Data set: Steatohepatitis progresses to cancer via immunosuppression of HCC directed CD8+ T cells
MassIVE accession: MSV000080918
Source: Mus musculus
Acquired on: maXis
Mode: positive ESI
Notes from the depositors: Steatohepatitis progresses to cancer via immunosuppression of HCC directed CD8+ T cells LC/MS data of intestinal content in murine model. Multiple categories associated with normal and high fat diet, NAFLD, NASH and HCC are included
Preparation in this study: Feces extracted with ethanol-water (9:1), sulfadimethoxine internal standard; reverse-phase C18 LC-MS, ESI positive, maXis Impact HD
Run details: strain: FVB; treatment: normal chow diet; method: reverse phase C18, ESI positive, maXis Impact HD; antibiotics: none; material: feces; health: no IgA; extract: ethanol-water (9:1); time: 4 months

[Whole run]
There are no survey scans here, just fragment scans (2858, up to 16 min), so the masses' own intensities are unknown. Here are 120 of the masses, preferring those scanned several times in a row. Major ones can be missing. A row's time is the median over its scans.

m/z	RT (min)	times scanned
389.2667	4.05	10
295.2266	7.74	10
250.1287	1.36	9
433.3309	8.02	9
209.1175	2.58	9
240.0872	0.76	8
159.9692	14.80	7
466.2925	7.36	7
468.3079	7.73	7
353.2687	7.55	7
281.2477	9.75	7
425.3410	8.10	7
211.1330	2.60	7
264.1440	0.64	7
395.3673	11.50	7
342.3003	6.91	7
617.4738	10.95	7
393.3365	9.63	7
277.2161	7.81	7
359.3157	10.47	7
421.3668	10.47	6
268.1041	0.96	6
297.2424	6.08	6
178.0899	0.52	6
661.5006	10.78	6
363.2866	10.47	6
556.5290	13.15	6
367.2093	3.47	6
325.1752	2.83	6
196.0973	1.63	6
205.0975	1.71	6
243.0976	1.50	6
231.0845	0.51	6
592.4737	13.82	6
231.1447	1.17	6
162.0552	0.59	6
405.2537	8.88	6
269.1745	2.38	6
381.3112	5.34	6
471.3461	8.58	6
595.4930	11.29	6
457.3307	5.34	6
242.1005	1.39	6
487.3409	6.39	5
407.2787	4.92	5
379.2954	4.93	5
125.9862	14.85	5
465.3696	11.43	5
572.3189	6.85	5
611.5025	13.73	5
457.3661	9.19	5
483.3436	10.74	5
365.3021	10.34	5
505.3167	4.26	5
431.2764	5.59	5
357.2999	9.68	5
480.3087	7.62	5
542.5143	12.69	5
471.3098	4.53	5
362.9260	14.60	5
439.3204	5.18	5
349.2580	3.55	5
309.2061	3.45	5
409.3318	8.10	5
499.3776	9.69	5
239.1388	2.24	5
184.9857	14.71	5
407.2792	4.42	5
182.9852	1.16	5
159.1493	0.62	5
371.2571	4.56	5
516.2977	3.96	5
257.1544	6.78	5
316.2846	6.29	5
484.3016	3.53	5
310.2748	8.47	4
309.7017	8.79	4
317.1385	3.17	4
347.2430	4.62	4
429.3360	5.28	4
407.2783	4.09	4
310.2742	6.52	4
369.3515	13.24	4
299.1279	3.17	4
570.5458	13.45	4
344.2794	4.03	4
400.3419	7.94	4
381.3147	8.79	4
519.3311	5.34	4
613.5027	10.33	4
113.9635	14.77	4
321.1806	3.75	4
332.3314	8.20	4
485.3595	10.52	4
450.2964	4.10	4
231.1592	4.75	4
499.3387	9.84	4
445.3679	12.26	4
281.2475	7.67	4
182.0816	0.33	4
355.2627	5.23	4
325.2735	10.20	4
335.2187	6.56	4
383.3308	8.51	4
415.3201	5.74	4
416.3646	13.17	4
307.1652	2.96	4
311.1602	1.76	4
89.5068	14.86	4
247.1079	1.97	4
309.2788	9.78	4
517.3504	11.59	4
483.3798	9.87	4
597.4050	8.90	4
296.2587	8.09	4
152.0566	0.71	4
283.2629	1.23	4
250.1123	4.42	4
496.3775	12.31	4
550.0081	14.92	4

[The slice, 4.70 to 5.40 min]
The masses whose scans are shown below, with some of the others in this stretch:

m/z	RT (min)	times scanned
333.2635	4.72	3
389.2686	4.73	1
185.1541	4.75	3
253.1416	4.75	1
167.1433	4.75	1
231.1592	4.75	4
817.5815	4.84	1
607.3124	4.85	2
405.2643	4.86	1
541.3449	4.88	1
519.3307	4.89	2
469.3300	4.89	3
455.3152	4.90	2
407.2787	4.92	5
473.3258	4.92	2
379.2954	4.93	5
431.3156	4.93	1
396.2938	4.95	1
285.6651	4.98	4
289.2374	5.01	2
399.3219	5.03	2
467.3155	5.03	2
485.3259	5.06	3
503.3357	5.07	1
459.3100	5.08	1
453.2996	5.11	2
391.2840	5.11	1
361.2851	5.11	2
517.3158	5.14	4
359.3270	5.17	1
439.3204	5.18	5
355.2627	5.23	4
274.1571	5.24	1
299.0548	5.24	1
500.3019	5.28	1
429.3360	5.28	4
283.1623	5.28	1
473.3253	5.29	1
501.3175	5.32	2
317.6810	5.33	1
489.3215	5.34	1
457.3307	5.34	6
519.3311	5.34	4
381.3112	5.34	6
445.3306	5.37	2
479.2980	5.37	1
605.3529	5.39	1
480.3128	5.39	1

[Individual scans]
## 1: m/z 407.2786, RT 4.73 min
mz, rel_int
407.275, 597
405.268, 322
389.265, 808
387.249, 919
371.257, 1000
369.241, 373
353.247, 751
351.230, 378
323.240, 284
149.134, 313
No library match. No formula scored well. Precursor loses 2 H2O to 371.257, 3 H2O to 353.247.

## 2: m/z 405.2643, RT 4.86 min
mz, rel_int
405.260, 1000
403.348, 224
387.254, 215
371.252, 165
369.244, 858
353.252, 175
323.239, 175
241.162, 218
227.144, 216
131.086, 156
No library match. No formula scored well. Precursor loses H2O to 387.254, 2 H2O to 369.244. Small ions: 131.086 C10H11+.

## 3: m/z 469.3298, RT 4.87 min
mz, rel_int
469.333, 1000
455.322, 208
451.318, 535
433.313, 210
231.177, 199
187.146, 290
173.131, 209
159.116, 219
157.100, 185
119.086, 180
Ion formula C30H45O4+; adduct and structure open.

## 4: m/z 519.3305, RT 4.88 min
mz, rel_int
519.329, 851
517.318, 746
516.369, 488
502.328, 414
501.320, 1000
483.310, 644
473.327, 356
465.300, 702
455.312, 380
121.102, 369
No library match. No formula scored well. Precursor loses H2O to 501.320, 2 H2O to 483.310, CH2O2 to 473.327, 3 H2O to 465.300. Small ions: 121.102 C9H13+.

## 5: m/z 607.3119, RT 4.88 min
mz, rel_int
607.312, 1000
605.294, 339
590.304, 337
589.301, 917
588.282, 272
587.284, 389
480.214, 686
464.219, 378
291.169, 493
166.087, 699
Likely formula C33H42N4O7 ([M+H]+, ion C33H43N4O7+).
Annotated peaks:
  166.087 C9H12NO2+
  291.169 C16H23N2O3+
  464.219 C26H30N3O5+
  480.214 C26H30N3O6+
  589.301 C33H41N4O6+ loss of H2O
  607.312 C33H43N4O7+ precursor

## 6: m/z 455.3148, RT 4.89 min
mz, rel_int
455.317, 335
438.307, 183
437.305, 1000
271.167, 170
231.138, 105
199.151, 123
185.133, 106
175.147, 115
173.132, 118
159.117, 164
Best ion formula, uncertain: C29H43O4+.
Annotated peaks:
  159.117 C12H15+
  173.132 C13H17+
  175.147 C13H19+
  185.133 C14H17+
  231.138 C15H19O2+
  437.305 C29H41O3+ loss of H2O
  455.317 C29H43O4+ precursor

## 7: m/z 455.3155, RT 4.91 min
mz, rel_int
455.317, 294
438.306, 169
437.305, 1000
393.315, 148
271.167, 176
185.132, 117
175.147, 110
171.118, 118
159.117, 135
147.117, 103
Ion formula C29H43O4+; adduct and structure open.
Annotated peaks:
  147.117 C11H15+
  159.117 C12H15+
  185.132 C14H17+
  393.315 C28H41O+ loss of CH2O3
  437.305 C29H41O3+ loss of H2O
  455.317 C29H43O4+ precursor

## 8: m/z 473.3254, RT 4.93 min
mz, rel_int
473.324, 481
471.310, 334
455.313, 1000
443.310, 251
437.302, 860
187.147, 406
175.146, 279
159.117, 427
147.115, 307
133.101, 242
Likely formula C29H44O5 ([M+H]+, ion C29H45O5+).

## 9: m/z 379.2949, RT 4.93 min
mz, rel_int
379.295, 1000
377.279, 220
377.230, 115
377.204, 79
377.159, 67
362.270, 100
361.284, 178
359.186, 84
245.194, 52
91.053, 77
Best ion formula, uncertain: C22H39N2O3+.

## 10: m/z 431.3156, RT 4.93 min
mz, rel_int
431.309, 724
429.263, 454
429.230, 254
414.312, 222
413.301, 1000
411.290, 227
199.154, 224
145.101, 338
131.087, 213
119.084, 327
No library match. No formula scored well. Small ions: 145.101 C11H13+.

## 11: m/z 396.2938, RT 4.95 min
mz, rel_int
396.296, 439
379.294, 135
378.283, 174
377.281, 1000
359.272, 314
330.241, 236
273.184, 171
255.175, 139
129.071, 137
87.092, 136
Likely formula C22H38N2O4 ([M+H]+, ion C22H39N2O4+). What was isolated is the M+1 isotope of that ion.

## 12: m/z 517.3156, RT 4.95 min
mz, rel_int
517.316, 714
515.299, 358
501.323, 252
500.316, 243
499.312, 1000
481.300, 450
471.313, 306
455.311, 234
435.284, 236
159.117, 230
Likely formula C30H44O7 ([M+H]+, ion C30H45O7+).

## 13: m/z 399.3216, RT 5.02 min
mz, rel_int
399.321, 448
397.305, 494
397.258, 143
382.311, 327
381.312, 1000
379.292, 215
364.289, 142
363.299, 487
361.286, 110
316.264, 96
Likely formula C22H42N2O4 ([M+H]+, ion C22H43N2O4+).

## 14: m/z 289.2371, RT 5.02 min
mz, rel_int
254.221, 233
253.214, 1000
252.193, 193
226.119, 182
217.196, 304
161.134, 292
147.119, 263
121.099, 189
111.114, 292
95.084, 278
Best ion formula, uncertain: C16H33O4+. Much of the strong signal is not assigned to this ion.

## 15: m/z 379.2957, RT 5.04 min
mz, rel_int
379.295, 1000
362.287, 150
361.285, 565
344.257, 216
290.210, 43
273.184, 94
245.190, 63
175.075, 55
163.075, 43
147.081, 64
Best ion formula, uncertain: C22H39N2O3+.
Annotated peaks:
  147.081 C10H11O+
  163.075 C10H11O2+
  175.075 C11H11O2+
  245.190 C17H25O+
  344.257 C22H34NO2+ loss of H2O + NH3
  361.285 C22H37N2O2+ loss of H2O
  379.295 C22H39N2O3+ precursor

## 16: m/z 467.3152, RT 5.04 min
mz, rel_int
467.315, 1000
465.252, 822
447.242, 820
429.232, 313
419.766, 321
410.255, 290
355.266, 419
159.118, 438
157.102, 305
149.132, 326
Best ion formula, uncertain: C30H43O4+. Much of the strong signal is not assigned to this ion.

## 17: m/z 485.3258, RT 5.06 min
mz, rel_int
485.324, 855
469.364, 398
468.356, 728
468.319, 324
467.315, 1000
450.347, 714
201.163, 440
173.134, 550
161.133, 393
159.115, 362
Ion formula C30H45O5+; adduct and structure open.

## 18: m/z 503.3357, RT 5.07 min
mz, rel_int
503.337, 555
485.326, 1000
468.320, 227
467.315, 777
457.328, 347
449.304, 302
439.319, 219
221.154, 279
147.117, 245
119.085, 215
Likely formula C30H46O6 ([M+H]+, ion C30H47O6+). Class: Prenol lipids.
Annotated peaks:
  119.085 C9H11+
  147.117 C11H15+
  221.154 C14H21O2+
  439.319 C29H43O3+ loss of CH2O2 + H2O
  449.304 C30H41O3+ loss of 3 H2O
  467.315 C30H43O4+ loss of 2 H2O
  485.326 C30H45O5+ loss of H2O
  503.337 C30H47O6+ precursor

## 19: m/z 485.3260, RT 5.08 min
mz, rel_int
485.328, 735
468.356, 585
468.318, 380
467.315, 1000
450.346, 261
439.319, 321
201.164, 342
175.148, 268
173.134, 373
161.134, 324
Likely formula C30H44O5 ([M+H]+, ion C30H45O5+).
Annotated peaks:
  175.148 C13H19+
  201.164 C15H21+
  439.319 C29H43O3+ loss of CH2O2
  467.315 C30H43O4+ loss of H2O
  485.328 C30H45O5+ precursor

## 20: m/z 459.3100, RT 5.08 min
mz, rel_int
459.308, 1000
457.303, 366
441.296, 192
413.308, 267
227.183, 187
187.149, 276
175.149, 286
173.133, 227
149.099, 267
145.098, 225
Ion formula C28H43O5+; adduct and structure open.

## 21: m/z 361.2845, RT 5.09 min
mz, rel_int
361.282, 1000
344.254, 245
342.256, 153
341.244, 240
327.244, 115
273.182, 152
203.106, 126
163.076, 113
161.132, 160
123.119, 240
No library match. No formula scored well. Small ions: 161.132 C12H17+.

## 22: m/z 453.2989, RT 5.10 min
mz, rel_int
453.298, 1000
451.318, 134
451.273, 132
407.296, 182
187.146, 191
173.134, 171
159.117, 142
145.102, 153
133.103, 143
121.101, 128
Best ion formula, uncertain: C29H41O4+.

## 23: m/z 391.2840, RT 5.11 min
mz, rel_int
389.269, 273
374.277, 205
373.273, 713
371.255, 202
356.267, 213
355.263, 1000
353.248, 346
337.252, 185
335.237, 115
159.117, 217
Ion formula C24H39O4+; adduct and structure open. Class: Steroids and steroid derivatives.
Annotated peaks:
  159.117 C12H15+
  337.252 C24H33O+ loss of 3 H2O
  355.263 C24H35O2+ loss of 2 H2O
  373.273 C24H37O3+ loss of H2O

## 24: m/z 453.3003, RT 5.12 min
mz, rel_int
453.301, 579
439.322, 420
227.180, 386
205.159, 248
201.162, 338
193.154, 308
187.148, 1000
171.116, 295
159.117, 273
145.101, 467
Best ion formula, uncertain: C29H41O4+.
Annotated peaks:
  145.101 C11H13+
  159.117 C12H15+
  171.116 C13H15+
  187.148 C14H19+
  205.159 C14H21O+
  227.180 C17H23+
  453.301 C29H41O4+ precursor

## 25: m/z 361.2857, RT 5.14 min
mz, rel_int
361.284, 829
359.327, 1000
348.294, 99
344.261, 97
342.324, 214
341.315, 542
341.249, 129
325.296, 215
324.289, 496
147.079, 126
Best ion formula, uncertain: C22H37N2O2+. A better scan would help confirm this. Much of the strong signal is not assigned to this ion.

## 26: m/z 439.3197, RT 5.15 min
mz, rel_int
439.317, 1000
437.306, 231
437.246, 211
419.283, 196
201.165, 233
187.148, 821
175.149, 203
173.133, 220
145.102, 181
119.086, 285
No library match. Tentative formulas, best first: C29H43O3+ 0.91. If C29H43O3+: peaks explained: 201.165 C15H21+, 187.148 C14H19+, 175.149 C13H19+, 173.133 C13H17+, 145.102 C11H13+, 119.086 C9H11+.

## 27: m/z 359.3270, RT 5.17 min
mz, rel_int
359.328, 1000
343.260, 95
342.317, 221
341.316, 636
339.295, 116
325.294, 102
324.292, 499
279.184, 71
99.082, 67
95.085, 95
Best ion formula, uncertain: C20H43N2O3+. A better scan would help confirm this.

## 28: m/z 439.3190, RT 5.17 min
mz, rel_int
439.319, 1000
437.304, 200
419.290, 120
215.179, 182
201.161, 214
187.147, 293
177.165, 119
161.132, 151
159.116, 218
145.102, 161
Ion formula C29H43O3+; adduct and structure open. A better scan would help confirm this.

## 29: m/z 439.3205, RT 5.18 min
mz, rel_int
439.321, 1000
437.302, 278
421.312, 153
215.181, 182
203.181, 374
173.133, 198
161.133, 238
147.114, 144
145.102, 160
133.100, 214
Ion formula C29H43O3+; adduct and structure open.

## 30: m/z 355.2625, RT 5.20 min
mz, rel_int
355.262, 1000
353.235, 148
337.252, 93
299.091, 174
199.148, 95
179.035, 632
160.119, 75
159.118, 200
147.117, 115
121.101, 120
Best ion formula, uncertain: C24H35O2+.

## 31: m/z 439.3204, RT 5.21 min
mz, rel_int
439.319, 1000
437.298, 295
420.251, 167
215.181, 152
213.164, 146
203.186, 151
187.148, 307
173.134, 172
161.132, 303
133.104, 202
Ion formula C29H43O3+; adduct and structure open.

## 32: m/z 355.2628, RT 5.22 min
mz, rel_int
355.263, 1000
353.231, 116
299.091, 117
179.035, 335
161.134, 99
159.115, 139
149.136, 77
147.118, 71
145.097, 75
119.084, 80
Best ion formula, uncertain: C24H35O2+.

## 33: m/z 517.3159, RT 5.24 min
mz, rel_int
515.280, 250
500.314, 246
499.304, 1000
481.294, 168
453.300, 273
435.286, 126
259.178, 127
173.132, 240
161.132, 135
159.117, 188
Likely formula C30H44O7 ([M+H]+, ion C30H45O7+).
Annotated peaks:
  159.117 C12H15+
  161.132 C12H17+
  173.132 C13H17+
  453.300 C29H41O4+ loss of CH2O2 + H2O
  481.294 C30H41O5+ loss of 2 H2O
  499.304 C30H43O6+ loss of H2O
  500.314 C30H44O6+•

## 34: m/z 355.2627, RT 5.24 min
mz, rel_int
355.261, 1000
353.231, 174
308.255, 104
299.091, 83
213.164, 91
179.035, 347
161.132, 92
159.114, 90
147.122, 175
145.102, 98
Best ion formula, uncertain: C24H35O2+.

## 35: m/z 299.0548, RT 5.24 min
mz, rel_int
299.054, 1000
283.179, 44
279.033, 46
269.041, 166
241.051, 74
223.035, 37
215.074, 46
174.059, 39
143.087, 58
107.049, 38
Best ion formula, uncertain: C16H11O6+. A better scan would help confirm this.

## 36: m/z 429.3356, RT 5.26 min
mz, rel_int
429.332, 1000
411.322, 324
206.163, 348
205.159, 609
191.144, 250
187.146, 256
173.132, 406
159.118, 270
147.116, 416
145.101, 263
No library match. No formula scored well. Small ions: 173.132 C13H17+, 145.101 C11H13+.

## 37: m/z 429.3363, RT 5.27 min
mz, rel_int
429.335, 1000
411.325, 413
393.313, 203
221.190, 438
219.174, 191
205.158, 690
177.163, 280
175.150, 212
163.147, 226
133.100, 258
Ion formula C28H45O3+; adduct and structure open.
Annotated peaks:
  205.158 C14H21O+
  219.174 C15H23O+
  221.190 C15H25O+
  411.325 C28H43O2+ loss of H2O
  429.335 C28H45O3+ precursor

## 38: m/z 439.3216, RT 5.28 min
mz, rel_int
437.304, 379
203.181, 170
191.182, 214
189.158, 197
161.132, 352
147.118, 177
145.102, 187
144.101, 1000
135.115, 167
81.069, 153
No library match. No formula scored well. Small ions: 161.132 C12H17+, 81.069 C6H9+.

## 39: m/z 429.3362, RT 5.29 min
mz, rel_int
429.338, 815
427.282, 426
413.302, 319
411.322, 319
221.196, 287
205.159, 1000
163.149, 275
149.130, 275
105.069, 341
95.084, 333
Ion formula C28H45O3+; adduct and structure open.

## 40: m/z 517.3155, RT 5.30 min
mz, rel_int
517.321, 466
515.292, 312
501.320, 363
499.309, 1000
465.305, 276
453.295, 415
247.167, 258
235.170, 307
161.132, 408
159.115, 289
Ion formula C30H45O7+; adduct and structure open.

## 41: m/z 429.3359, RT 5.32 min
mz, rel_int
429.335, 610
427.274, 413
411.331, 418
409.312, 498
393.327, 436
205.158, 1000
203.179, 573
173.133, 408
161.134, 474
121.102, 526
Ion formula C28H45O3+; adduct and structure open.

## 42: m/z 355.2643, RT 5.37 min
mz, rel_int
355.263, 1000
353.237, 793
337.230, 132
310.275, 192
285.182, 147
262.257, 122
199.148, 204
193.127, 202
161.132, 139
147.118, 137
Best ion formula, uncertain: C24H35O2+. A better scan would help confirm this.

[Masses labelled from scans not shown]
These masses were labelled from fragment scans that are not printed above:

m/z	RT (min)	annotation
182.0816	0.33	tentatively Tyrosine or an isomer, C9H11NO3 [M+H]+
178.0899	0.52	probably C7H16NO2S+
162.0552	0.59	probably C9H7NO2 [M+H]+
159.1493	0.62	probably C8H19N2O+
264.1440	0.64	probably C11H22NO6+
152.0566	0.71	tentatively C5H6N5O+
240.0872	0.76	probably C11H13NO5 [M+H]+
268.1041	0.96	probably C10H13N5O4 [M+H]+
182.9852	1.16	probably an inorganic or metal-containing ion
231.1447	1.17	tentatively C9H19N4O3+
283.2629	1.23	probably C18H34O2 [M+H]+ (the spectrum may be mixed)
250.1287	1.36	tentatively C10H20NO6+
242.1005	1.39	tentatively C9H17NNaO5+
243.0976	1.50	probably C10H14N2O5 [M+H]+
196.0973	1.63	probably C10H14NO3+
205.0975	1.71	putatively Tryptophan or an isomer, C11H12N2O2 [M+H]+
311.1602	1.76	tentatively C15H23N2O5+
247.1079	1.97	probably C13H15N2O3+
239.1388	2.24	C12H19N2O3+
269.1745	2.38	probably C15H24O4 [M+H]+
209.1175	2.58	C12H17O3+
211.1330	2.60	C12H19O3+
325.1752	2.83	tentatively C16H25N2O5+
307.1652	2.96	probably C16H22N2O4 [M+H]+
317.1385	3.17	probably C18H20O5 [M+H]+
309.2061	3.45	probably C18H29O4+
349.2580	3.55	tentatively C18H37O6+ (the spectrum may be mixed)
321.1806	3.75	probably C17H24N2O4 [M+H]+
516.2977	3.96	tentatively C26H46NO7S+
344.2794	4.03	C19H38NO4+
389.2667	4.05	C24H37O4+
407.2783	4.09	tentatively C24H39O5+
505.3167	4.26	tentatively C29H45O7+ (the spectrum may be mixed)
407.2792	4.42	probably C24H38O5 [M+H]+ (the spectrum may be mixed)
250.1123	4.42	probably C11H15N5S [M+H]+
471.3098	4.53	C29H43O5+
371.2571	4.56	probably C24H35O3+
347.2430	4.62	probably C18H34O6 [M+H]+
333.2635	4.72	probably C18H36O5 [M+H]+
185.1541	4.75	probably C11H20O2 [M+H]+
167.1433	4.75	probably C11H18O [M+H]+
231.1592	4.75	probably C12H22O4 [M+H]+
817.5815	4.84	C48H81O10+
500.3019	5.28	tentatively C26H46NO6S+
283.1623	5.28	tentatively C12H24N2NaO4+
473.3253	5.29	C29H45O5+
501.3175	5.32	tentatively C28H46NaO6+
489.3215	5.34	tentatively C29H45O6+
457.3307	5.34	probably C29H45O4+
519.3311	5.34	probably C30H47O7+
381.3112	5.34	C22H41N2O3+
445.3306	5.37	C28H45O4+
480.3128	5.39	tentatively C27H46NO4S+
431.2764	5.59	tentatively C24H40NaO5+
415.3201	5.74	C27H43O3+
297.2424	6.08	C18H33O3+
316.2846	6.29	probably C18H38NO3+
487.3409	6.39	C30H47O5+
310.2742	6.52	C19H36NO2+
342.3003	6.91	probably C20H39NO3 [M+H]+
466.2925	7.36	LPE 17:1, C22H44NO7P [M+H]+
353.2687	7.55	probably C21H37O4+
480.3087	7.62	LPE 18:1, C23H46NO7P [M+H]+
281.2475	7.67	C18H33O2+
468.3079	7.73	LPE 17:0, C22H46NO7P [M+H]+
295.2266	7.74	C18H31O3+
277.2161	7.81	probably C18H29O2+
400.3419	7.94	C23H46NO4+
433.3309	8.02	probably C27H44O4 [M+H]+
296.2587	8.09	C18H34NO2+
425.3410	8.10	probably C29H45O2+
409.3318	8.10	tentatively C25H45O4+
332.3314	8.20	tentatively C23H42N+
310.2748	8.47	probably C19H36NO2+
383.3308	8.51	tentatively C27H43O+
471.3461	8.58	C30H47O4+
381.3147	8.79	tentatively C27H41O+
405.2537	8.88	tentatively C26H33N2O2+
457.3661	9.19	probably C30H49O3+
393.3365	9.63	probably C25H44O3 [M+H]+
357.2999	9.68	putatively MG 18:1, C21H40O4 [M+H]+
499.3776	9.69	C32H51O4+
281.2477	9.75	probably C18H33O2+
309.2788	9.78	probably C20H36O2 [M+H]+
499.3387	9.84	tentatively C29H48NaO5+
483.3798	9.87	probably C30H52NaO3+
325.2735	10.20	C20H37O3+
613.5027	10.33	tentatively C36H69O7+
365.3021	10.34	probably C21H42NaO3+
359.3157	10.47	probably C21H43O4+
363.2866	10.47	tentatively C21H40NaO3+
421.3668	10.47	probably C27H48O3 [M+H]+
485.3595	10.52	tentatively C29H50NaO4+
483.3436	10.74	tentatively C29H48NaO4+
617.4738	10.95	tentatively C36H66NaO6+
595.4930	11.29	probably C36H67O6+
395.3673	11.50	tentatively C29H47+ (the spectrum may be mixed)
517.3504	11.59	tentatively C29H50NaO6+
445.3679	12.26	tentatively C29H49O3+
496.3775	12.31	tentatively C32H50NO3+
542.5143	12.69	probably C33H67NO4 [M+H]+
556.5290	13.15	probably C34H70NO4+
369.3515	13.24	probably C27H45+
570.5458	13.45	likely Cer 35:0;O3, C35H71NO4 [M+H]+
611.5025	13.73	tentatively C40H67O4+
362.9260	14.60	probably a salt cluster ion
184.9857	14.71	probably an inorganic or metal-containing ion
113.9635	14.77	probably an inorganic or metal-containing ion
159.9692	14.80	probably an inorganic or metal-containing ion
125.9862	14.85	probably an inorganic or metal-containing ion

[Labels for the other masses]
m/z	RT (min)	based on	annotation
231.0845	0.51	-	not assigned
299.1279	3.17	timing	probably [M+H-H2O]+ of the molecule that gives 317.1385 (C18H20O5)
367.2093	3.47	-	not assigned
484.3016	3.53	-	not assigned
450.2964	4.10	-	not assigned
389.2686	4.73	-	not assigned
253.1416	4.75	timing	probably [M+Na]+ of the molecule that gives 231.1592 (C12H22O4)
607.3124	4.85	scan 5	probably C33H42N4O7 [M+H]+
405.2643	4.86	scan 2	not assigned
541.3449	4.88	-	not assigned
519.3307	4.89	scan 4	not assigned
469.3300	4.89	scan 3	probably C30H45O4+
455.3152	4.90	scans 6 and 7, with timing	probably [M+H-H2O]+ of the molecule that gives 473.3258 (C29H44O5)
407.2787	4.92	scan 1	not assigned
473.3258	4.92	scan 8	probably C29H44O5 [M+H]+
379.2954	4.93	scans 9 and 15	tentatively C22H39N2O3+
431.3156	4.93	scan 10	not assigned
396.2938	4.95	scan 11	perhaps an isotope peak of C22H39N2O4+
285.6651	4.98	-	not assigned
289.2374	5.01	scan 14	tentatively C16H33O4+ (the spectrum may be mixed)
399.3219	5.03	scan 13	probably C22H42N2O4 [M+H]+
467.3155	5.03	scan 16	tentatively C30H43O4+ (the spectrum may be mixed)
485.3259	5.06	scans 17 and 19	probably C30H44O5 [M+H]+
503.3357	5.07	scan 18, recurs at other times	probably C30H46O6 [M+H]+ (perhaps background, or a peak's tail)
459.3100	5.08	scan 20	probably C28H43O5+
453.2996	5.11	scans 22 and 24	tentatively C29H41O4+
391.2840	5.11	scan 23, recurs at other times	C24H39O4+ (perhaps background, or a peak's tail)
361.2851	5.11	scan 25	tentatively C22H37N2O2+ (the spectrum may be mixed)
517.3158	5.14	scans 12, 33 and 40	probably C30H44O7 [M+H]+
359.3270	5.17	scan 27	tentatively C20H43N2O3+
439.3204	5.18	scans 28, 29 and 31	probably C29H43O3+
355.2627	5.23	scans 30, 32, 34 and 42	tentatively C24H35O2+
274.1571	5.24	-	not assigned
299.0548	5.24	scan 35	tentatively C16H11O6+
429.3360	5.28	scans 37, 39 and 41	C28H45O3+
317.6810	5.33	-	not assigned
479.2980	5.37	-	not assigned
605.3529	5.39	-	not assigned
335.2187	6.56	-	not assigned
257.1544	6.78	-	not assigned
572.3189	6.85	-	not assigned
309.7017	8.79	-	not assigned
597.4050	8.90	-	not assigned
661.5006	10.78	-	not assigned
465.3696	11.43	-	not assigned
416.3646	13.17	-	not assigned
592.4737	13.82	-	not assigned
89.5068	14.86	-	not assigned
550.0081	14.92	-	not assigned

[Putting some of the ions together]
- At 3.17 min, 2 masses probably come from one molecule, C18H20O5: 317.1385 [M+H]+ and 299.1279 [M+H-H2O]+.
- At 4.75 min, 2 masses probably come from one molecule, C12H22O4: 231.1592 [M+H]+ and 253.1416 [M+Na]+.
- At 4.92 min, 2 masses probably come from one molecule, C29H44O5: 473.3258 [M+H]+ and 455.3152 [M+H-H2O]+.